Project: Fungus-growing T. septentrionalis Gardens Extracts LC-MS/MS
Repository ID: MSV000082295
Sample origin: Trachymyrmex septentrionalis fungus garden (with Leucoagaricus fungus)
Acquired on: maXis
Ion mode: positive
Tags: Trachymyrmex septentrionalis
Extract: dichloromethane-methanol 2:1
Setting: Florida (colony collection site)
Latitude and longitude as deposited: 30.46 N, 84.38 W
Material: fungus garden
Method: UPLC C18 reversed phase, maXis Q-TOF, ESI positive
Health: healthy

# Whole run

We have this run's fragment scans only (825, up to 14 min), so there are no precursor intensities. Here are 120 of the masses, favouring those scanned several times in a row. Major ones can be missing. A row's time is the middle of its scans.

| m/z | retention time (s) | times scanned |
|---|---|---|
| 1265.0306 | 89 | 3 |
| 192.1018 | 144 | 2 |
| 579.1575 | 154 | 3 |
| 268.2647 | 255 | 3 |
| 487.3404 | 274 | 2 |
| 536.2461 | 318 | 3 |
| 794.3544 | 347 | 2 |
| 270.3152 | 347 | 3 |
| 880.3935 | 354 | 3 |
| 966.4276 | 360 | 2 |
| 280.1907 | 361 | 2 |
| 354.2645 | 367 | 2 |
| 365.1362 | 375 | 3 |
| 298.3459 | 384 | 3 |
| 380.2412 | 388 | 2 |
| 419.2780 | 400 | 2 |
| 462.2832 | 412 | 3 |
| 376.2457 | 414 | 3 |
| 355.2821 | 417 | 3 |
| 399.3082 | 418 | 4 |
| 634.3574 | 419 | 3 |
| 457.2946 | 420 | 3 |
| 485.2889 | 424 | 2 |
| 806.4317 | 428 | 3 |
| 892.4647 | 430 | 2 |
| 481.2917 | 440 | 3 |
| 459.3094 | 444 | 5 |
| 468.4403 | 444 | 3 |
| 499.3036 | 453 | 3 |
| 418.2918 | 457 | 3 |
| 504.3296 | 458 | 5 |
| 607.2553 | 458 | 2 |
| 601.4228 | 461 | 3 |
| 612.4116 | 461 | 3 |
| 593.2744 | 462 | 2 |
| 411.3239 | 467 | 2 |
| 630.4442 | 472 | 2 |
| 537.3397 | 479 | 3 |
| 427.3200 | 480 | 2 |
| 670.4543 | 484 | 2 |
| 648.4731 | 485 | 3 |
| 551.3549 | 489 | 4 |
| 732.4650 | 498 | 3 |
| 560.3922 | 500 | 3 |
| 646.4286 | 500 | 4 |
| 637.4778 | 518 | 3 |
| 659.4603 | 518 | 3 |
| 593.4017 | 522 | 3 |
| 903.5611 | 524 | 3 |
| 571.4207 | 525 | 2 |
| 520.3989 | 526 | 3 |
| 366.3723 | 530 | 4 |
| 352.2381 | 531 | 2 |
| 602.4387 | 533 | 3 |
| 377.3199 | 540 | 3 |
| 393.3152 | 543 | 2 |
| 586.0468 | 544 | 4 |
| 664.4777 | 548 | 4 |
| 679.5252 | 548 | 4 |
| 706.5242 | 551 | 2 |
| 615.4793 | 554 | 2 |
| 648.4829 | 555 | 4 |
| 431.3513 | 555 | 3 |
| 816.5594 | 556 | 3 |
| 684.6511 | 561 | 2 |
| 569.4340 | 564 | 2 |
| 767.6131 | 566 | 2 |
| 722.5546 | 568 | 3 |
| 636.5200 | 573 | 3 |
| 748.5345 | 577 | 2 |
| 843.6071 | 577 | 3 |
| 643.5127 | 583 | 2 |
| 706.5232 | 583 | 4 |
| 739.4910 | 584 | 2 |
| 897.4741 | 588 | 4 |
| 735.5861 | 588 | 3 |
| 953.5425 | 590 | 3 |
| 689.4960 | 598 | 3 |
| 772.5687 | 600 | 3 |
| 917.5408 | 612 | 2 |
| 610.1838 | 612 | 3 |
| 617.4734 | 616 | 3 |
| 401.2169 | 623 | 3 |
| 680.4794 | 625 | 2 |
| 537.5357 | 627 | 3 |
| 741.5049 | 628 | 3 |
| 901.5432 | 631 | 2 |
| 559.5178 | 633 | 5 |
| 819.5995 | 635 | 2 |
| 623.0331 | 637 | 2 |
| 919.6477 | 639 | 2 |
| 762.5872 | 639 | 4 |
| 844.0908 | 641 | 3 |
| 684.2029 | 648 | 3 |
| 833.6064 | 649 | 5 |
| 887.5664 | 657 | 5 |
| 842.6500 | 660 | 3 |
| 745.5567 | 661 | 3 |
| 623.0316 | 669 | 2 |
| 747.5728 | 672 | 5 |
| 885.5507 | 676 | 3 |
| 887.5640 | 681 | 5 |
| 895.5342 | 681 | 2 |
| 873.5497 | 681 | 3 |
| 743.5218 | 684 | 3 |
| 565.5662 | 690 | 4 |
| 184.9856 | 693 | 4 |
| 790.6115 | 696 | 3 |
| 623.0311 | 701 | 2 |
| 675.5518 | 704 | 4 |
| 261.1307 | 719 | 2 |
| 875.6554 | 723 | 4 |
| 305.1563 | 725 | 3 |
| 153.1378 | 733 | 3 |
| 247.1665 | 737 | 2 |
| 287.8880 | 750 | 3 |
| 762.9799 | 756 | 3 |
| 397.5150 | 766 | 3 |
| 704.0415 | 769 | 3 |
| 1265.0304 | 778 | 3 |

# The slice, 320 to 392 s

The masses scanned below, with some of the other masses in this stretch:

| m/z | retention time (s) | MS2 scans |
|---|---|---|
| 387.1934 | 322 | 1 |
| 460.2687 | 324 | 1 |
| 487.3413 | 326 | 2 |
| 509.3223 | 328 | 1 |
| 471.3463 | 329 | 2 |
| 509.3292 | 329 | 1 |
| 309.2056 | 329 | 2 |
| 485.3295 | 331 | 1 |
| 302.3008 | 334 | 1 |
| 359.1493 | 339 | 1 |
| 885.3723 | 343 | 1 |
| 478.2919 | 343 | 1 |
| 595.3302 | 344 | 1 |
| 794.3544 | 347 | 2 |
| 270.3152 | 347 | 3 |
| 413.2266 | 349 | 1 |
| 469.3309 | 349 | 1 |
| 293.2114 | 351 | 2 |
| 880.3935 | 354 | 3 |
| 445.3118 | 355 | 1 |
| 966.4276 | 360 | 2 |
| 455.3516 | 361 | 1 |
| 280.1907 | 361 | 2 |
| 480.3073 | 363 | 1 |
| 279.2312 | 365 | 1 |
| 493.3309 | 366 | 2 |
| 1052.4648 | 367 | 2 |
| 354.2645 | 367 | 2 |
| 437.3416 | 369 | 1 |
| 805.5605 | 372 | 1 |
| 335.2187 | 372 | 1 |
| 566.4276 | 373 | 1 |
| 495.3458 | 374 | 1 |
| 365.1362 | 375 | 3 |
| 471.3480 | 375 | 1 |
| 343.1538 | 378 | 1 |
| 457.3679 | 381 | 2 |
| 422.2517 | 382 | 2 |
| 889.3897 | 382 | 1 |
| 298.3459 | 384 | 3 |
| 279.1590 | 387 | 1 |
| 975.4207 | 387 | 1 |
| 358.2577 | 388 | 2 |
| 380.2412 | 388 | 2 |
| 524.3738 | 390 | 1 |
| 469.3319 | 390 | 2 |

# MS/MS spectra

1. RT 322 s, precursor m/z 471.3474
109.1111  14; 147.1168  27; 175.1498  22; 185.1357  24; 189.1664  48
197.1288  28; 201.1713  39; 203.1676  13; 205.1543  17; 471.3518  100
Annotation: Low-mass fragments fit 147.1168 C11H15+.

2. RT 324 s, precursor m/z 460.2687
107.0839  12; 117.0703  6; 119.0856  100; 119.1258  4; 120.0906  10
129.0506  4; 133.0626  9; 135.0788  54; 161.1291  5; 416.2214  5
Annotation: The ion is C26H38NO6+. A better scan would help confirm this. (p = 0.95)

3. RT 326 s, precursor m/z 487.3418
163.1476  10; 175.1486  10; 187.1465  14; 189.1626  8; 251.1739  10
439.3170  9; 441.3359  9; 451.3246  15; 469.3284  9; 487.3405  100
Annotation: The ion is C30H47O5+. (p = 1.00) Likely class: Prenol lipids.

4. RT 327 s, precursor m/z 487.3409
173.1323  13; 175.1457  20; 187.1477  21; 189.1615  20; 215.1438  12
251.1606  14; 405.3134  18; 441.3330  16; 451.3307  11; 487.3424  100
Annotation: The ion is C30H47O5+.

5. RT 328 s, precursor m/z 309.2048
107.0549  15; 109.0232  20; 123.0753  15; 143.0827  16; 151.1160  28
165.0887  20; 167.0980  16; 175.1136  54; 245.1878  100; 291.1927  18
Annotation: Best ion formula, uncertain: C18H29O4+. A better scan would help confirm this. Some main peaks are unassigned, so the spectrum may be mixed.

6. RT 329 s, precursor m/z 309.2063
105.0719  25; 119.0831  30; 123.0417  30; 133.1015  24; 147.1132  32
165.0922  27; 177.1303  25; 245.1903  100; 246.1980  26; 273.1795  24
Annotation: Best ion formula, uncertain: C18H29O4+. Some main peaks are unassigned, so the spectrum may be mixed.

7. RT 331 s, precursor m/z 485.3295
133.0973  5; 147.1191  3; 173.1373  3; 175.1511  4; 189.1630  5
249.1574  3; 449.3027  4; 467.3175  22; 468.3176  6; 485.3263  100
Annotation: Best ion formula, uncertain: C30H45O5+. A better scan would help confirm this.

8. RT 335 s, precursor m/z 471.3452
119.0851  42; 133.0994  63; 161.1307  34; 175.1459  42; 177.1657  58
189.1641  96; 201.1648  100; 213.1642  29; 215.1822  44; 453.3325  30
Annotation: The ion is C30H47O4+.

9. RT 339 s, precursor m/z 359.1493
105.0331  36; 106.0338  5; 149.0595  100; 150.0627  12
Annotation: [M+H]+ of C20H22O6, probably Triethylene glycol dibenzoate, O=C(OCCOCCOCCOC(=O)c1ccccc1)c1ccccc1. (p = 0.89).
Possible structures for C20H22O6 [M+H]+ (probability):
- 0.89 Triethylene glycol dibenzoate, O=C(OCCOCCOCCOC(=O)c1ccccc1)c1ccccc1
- 0.11 none of these

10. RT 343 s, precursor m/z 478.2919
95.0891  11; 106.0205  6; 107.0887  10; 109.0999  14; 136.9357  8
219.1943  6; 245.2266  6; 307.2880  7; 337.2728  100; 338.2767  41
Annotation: [M+H]+ of LPE 18:2, C23H44NO7P (rule-based lipid annotation).

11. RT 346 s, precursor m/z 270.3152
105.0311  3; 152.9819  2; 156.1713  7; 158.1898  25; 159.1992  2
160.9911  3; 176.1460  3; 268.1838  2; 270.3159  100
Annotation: The ion is C18H40N+. (p = 0.98) Likely class: Organonitrogen compounds.

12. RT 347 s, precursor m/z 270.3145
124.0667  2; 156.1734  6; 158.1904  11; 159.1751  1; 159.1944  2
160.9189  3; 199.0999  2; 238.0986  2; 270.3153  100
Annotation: The ion is C18H40N+. A better scan would help confirm this.

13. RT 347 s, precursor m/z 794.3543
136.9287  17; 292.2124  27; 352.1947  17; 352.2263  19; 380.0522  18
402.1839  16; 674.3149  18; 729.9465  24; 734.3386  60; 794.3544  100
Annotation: Losses from the precursor: C2H4O2 to 734.3386.

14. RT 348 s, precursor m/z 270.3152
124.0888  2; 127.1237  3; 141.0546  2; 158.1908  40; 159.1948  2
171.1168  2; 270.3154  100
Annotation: The ion is C18H40N+. (p = 0.92) Likely class: Organonitrogen compounds. A better scan would help confirm this.

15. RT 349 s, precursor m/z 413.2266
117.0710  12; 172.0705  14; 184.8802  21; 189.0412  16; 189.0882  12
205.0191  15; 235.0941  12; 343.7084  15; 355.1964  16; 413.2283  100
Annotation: Low-mass fragments fit 172.0705 C6H10N3O3+, 117.0710 C9H9+.

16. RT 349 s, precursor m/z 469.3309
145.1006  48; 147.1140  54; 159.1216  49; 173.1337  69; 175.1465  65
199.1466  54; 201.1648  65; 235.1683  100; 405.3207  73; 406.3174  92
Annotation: The ion is C30H45O4+. Some main peaks are unassigned, so the spectrum may be mixed.

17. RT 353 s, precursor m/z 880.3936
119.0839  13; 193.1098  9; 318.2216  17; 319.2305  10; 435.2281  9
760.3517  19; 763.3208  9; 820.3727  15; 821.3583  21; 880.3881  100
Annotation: Losses from the precursor: C2H4O2 to 820.3727.

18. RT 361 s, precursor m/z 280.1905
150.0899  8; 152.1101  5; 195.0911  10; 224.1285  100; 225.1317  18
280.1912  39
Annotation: Likely formula C16H25NO3 ([M+H]+, ion C16H26NO3+). A better scan would help confirm this. (p = 0.84)

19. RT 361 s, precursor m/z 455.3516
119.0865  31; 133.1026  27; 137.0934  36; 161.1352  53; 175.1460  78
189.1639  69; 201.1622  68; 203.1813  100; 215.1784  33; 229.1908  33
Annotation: The ion is C30H47O3+. Some main peaks are unassigned, so the spectrum may be mixed.

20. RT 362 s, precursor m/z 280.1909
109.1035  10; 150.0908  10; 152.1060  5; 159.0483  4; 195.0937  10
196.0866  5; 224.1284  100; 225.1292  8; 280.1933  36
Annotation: Likely formula C16H25NO3 ([M+H]+, ion C16H26NO3+). A better scan would help confirm this. (p = 0.84)

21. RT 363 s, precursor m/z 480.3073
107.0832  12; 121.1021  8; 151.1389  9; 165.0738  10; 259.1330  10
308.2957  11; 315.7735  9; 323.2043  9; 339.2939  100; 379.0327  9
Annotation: The ion is C23H47NO7P+. Some main peaks are unassigned, so the spectrum may be mixed.

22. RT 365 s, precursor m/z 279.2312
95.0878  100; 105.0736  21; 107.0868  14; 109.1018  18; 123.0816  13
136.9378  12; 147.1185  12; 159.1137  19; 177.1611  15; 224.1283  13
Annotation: Best ion formula, uncertain: C18H31O2+. Some main peaks are unassigned, so the spectrum may be mixed.

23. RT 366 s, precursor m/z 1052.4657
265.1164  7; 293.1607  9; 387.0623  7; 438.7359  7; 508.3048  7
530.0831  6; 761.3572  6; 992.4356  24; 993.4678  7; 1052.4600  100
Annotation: Best ion formula, uncertain: C48H75O25+. What was isolated is the M+1 isotope of that ion.

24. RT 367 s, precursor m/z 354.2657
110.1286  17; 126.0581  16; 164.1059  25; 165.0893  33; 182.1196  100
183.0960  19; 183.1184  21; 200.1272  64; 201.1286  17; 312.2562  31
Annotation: Best ion formula, uncertain: C20H36NO4+. Some main peaks are unassigned, so the spectrum may be mixed.

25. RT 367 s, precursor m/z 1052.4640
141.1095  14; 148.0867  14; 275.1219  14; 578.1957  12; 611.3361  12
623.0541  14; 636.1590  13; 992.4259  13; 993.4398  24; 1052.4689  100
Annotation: Best ion formula, uncertain: C48H75O25+. What was isolated is the M+1 isotope of that ion.

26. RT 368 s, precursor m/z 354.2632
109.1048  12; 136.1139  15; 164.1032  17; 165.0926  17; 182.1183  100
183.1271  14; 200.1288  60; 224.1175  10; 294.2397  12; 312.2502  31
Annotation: The ion is C20H36NO4+. A better scan would help confirm this. (p = 0.95)

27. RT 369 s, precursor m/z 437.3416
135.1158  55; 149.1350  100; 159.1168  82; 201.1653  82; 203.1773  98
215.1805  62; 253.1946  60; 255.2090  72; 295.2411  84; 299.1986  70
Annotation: The ion is C30H45O2+.

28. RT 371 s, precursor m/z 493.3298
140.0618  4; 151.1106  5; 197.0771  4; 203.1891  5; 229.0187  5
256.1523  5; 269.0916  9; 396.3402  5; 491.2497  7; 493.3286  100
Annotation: The ion is C30H46NaO4+. This ion alone may not settle the call.

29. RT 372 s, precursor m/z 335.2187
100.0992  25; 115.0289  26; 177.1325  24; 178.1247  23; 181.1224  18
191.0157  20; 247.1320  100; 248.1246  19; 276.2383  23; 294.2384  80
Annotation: Best ion formula, uncertain: C18H32NaO4+. This spectrum alone may not be enough to confirm it. Some main peaks are unassigned, so the spectrum may be mixed.

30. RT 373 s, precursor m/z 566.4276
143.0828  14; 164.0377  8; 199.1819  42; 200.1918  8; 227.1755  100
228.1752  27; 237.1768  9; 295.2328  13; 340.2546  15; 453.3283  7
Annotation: Best ion formula, uncertain: C30H56N5O5+. (p = 0.58).
Possible structures for C30H55N5O5 [M+H]+ (probability):
- 0.20 CC(C)CC1NC(=O)C(CC(C)C)NC(=O)C(CC(C)C)NC(=O)C(CC(C)C)NC(=O)C(CC(C)C)NC1=O
- 0.11 Cyclo-(L-Ile-Leu-Leu-Leu-Leu), CCC(C)C1NC(=O)C(CC(C)C)NC(=O)C(CC(C)C)NC(=O)C(CC(C)C)NC(=O)C(CC(C)C)NC1=O
- 0.09 Clavatustide C, CCC(C)C1NC(=O)C(CC(C)C)NC(=O)C(CC(C)C)NC(=O)C(CC(C)C)NC(=O)C(C(C)CC)NC1=O
- 0.07 Viscumamide, CCC(C)C1NC(=O)C(CC(C)C)NC(=O)C(C(C)CC)NC(=O)C(CC(C)C)NC(=O)C(CC(C)C)NC1=O
- 0.53 none of these

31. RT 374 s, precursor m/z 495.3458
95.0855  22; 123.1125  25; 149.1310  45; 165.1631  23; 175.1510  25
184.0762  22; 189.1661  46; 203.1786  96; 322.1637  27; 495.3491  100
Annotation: Best ion formula, uncertain: C32H47O4+.

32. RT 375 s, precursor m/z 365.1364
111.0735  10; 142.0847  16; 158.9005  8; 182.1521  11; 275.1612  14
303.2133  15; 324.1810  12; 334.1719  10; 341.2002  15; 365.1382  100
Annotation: The ion is C20H22NaO5+. This ion alone may not settle the call.

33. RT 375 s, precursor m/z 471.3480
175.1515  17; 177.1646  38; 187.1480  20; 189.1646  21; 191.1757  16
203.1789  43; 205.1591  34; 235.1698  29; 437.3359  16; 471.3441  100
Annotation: The ion is C30H47O4+. (p = 0.99). Likely class: Prenol lipids.
Possible structures (probability):
- 0.10 euscaphic acid, CC1CCC2(C(=O)O)CCC3(C)C(=CCC4C5(C)CC(O)C(O)C(C)(C)C5CCC43C)C2C1(C)O as [M+H-H2O]+
- 0.04 Lup-20(29)-en-28-oic acid, 2,3-dihydroxy-, C=C(C)C1CCC2(C(=O)O)CCC3(C)C(=CCC4C5(C)CC(O)C(O)C(C)(C)C5CCC43C)C12 as [M+H]+
- 0.03 Gypsogenin, CC1(C)CCC2(C(=O)O)CCC3(C)C(=CCC4C5(C)CCC(O)C(C)(C=O)C5CCC43C)C2C1 as [M+H]+
- 0.83 none of these

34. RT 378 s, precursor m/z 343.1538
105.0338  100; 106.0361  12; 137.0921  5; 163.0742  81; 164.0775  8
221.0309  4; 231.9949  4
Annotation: [M+H]+ of C20H22O5; best candidate, uncertain: Di(propylene glycol) dibenzoate, CC(COCC(C)OC(=O)c1ccccc1)OC(=O)c1ccccc1. (p = 0.57). Likely class: Benzene and substituted derivatives. A better scan would help confirm this.
Possible structures for C20H22O5 [M+H]+ (probability):
- 0.57 Di(propylene glycol) dibenzoate, CC(COCC(C)OC(=O)c1ccccc1)OC(=O)c1ccccc1
- 0.13 2-(2-benzoyloxypropoxy)propyl benzoate, CC(COC(=O)c1ccccc1)OCC(C)OC(=O)c1ccccc1
- 0.10 3-(3-benzoyloxypropoxy)propyl benzoate, O=C(OCCCOCCCOC(=O)c1ccccc1)c1ccccc1
- 0.05 2-(1-benzoyloxypropan-2-yloxy)propyl benzoate, CC(COC(=O)c1ccccc1)OC(C)COC(=O)c1ccccc1
- 0.15 none of these

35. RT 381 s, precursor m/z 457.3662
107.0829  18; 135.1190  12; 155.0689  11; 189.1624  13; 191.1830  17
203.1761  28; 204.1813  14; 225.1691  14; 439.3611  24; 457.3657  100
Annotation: The ion is C30H49O3+. Some main peaks are unassigned, so the spectrum may be mixed.

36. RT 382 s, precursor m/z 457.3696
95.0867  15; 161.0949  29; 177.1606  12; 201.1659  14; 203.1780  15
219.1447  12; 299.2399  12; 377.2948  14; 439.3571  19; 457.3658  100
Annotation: Best ion formula, uncertain: C30H49O3+.

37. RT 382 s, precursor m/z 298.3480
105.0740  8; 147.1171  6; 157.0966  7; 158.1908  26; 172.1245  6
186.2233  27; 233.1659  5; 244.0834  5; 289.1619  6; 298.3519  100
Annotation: Low-mass fragments fit 158.1908 C10H24N+.

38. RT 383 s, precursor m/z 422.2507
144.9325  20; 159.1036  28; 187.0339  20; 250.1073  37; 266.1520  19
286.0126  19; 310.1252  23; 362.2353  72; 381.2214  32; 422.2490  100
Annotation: Best ion formula, uncertain: C21H37NNaO6+. This ion alone may not settle the call.

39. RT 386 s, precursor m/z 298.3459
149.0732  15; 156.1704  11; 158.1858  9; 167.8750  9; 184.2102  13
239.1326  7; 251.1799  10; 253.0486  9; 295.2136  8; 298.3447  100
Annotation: The ion is C20H44N+. A better scan would help confirm this.

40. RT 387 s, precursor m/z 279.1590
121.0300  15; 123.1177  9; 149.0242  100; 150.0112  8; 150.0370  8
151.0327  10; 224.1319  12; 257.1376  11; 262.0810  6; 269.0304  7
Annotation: Likely formula C16H22O4 ([M+H]+, ion C16H23O4+). (p = 0.88). Likely class: Benzene and substituted derivatives.
Possible structures for C16H22O4 [M+H]+ (probability):
- 0.34 Dibutyl phthalate, CCCCOC(=O)c1ccccc1C(=O)OCCCC
- 0.03 Diisobutyl phthalate, CC(C)COC(=O)c1ccccc1C(=O)OCC(C)C
- 0.63 none of these

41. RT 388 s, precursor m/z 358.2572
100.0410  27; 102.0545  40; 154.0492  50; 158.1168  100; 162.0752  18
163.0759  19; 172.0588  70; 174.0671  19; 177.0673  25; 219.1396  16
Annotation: Best ion formula, uncertain: C19H36NO5+. A better scan would help confirm this. (p = 0.82)

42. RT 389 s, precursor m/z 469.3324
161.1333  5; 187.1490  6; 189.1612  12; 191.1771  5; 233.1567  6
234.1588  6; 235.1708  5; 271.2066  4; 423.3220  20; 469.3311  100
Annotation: Best ion formula, uncertain: C30H45O4+.

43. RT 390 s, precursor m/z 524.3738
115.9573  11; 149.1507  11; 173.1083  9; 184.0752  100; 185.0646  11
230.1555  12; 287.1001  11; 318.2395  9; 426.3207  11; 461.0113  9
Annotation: Best ion formula, uncertain: C26H55NO7P+. A better scan would help confirm this. (p = 0.87)

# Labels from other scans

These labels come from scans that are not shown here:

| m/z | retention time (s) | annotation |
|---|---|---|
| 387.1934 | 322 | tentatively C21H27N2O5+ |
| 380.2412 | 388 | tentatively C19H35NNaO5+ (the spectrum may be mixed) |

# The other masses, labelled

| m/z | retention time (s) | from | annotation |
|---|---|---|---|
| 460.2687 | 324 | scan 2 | probably C26H38NO6+ |
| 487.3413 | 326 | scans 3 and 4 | C30H47O5+ |
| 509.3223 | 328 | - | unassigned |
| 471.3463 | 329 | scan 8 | probably C30H47O4+ |
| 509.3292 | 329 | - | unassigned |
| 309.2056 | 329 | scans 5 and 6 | tentatively C18H29O4+ (the spectrum may be mixed) |
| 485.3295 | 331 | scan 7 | tentatively C30H45O5+ |
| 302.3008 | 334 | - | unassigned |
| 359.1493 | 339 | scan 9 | likely Triethylene glycol dibenzoate, C20H22O6 [M+H]+, usually a lab contaminant |
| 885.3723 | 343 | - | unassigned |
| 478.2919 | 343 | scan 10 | LPE 18:2, C23H44NO7P [M+H]+ |
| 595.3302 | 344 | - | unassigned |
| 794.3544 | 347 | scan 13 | unassigned |
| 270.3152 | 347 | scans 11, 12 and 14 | C18H40N+ |
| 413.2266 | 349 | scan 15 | unassigned |
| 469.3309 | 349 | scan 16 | probably C30H45O4+ (the spectrum may be mixed) |
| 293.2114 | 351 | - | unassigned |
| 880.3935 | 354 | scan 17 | unassigned |
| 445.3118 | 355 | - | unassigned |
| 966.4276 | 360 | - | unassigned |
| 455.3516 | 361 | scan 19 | probably C30H47O3+ (the spectrum may be mixed) |
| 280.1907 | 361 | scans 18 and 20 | probably C16H25NO3 [M+H]+ |
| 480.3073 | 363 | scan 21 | probably C23H47NO7P+ (the spectrum may be mixed) |
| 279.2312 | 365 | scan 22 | tentatively C18H31O2+ (the spectrum may be mixed) |
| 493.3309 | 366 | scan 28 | probably C30H46NaO4+ |
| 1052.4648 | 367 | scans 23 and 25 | perhaps an isotope peak of C48H75O25+ |
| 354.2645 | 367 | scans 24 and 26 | tentatively C20H36NO4+ (the spectrum may be mixed) |
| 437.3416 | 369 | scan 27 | probably C30H45O2+ |
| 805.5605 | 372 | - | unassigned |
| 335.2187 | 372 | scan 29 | tentatively C18H32NaO4+ (the spectrum may be mixed) |
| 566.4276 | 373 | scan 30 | tentatively C30H56N5O5+ |
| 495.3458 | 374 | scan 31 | tentatively C32H47O4+ |
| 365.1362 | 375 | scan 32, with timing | probably [M+Na]+ of the molecule that gives 343.1538 (tentatively Di(propylene glycol) dibenzoate), usually a lab contaminant |
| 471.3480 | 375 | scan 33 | C30H47O4+ |
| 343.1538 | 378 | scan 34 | tentatively Di(propylene glycol) dibenzoate, C20H22O5 [M+H]+, usually a lab contaminant |
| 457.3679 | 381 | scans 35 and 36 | probably C30H49O3+ (the spectrum may be mixed) |
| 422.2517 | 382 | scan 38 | tentatively C21H37NNaO6+ |
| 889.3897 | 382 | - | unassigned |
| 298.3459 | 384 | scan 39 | probably C20H44N+ |
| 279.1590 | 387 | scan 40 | probably C16H22O4 [M+H]+ |
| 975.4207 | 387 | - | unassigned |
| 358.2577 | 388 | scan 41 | tentatively C19H36NO5+ |
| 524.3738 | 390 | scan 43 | tentatively C26H55NO7P+ |
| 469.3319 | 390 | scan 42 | tentatively C30H45O4+ |

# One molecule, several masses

- At 378 s, 2 masses probably come from one molecule, tentatively Di(propylene glycol) dibenzoate (C20H22O5), usually a lab contaminant: 343.1538 [M+H]+ and 365.1362 [M+Na]+.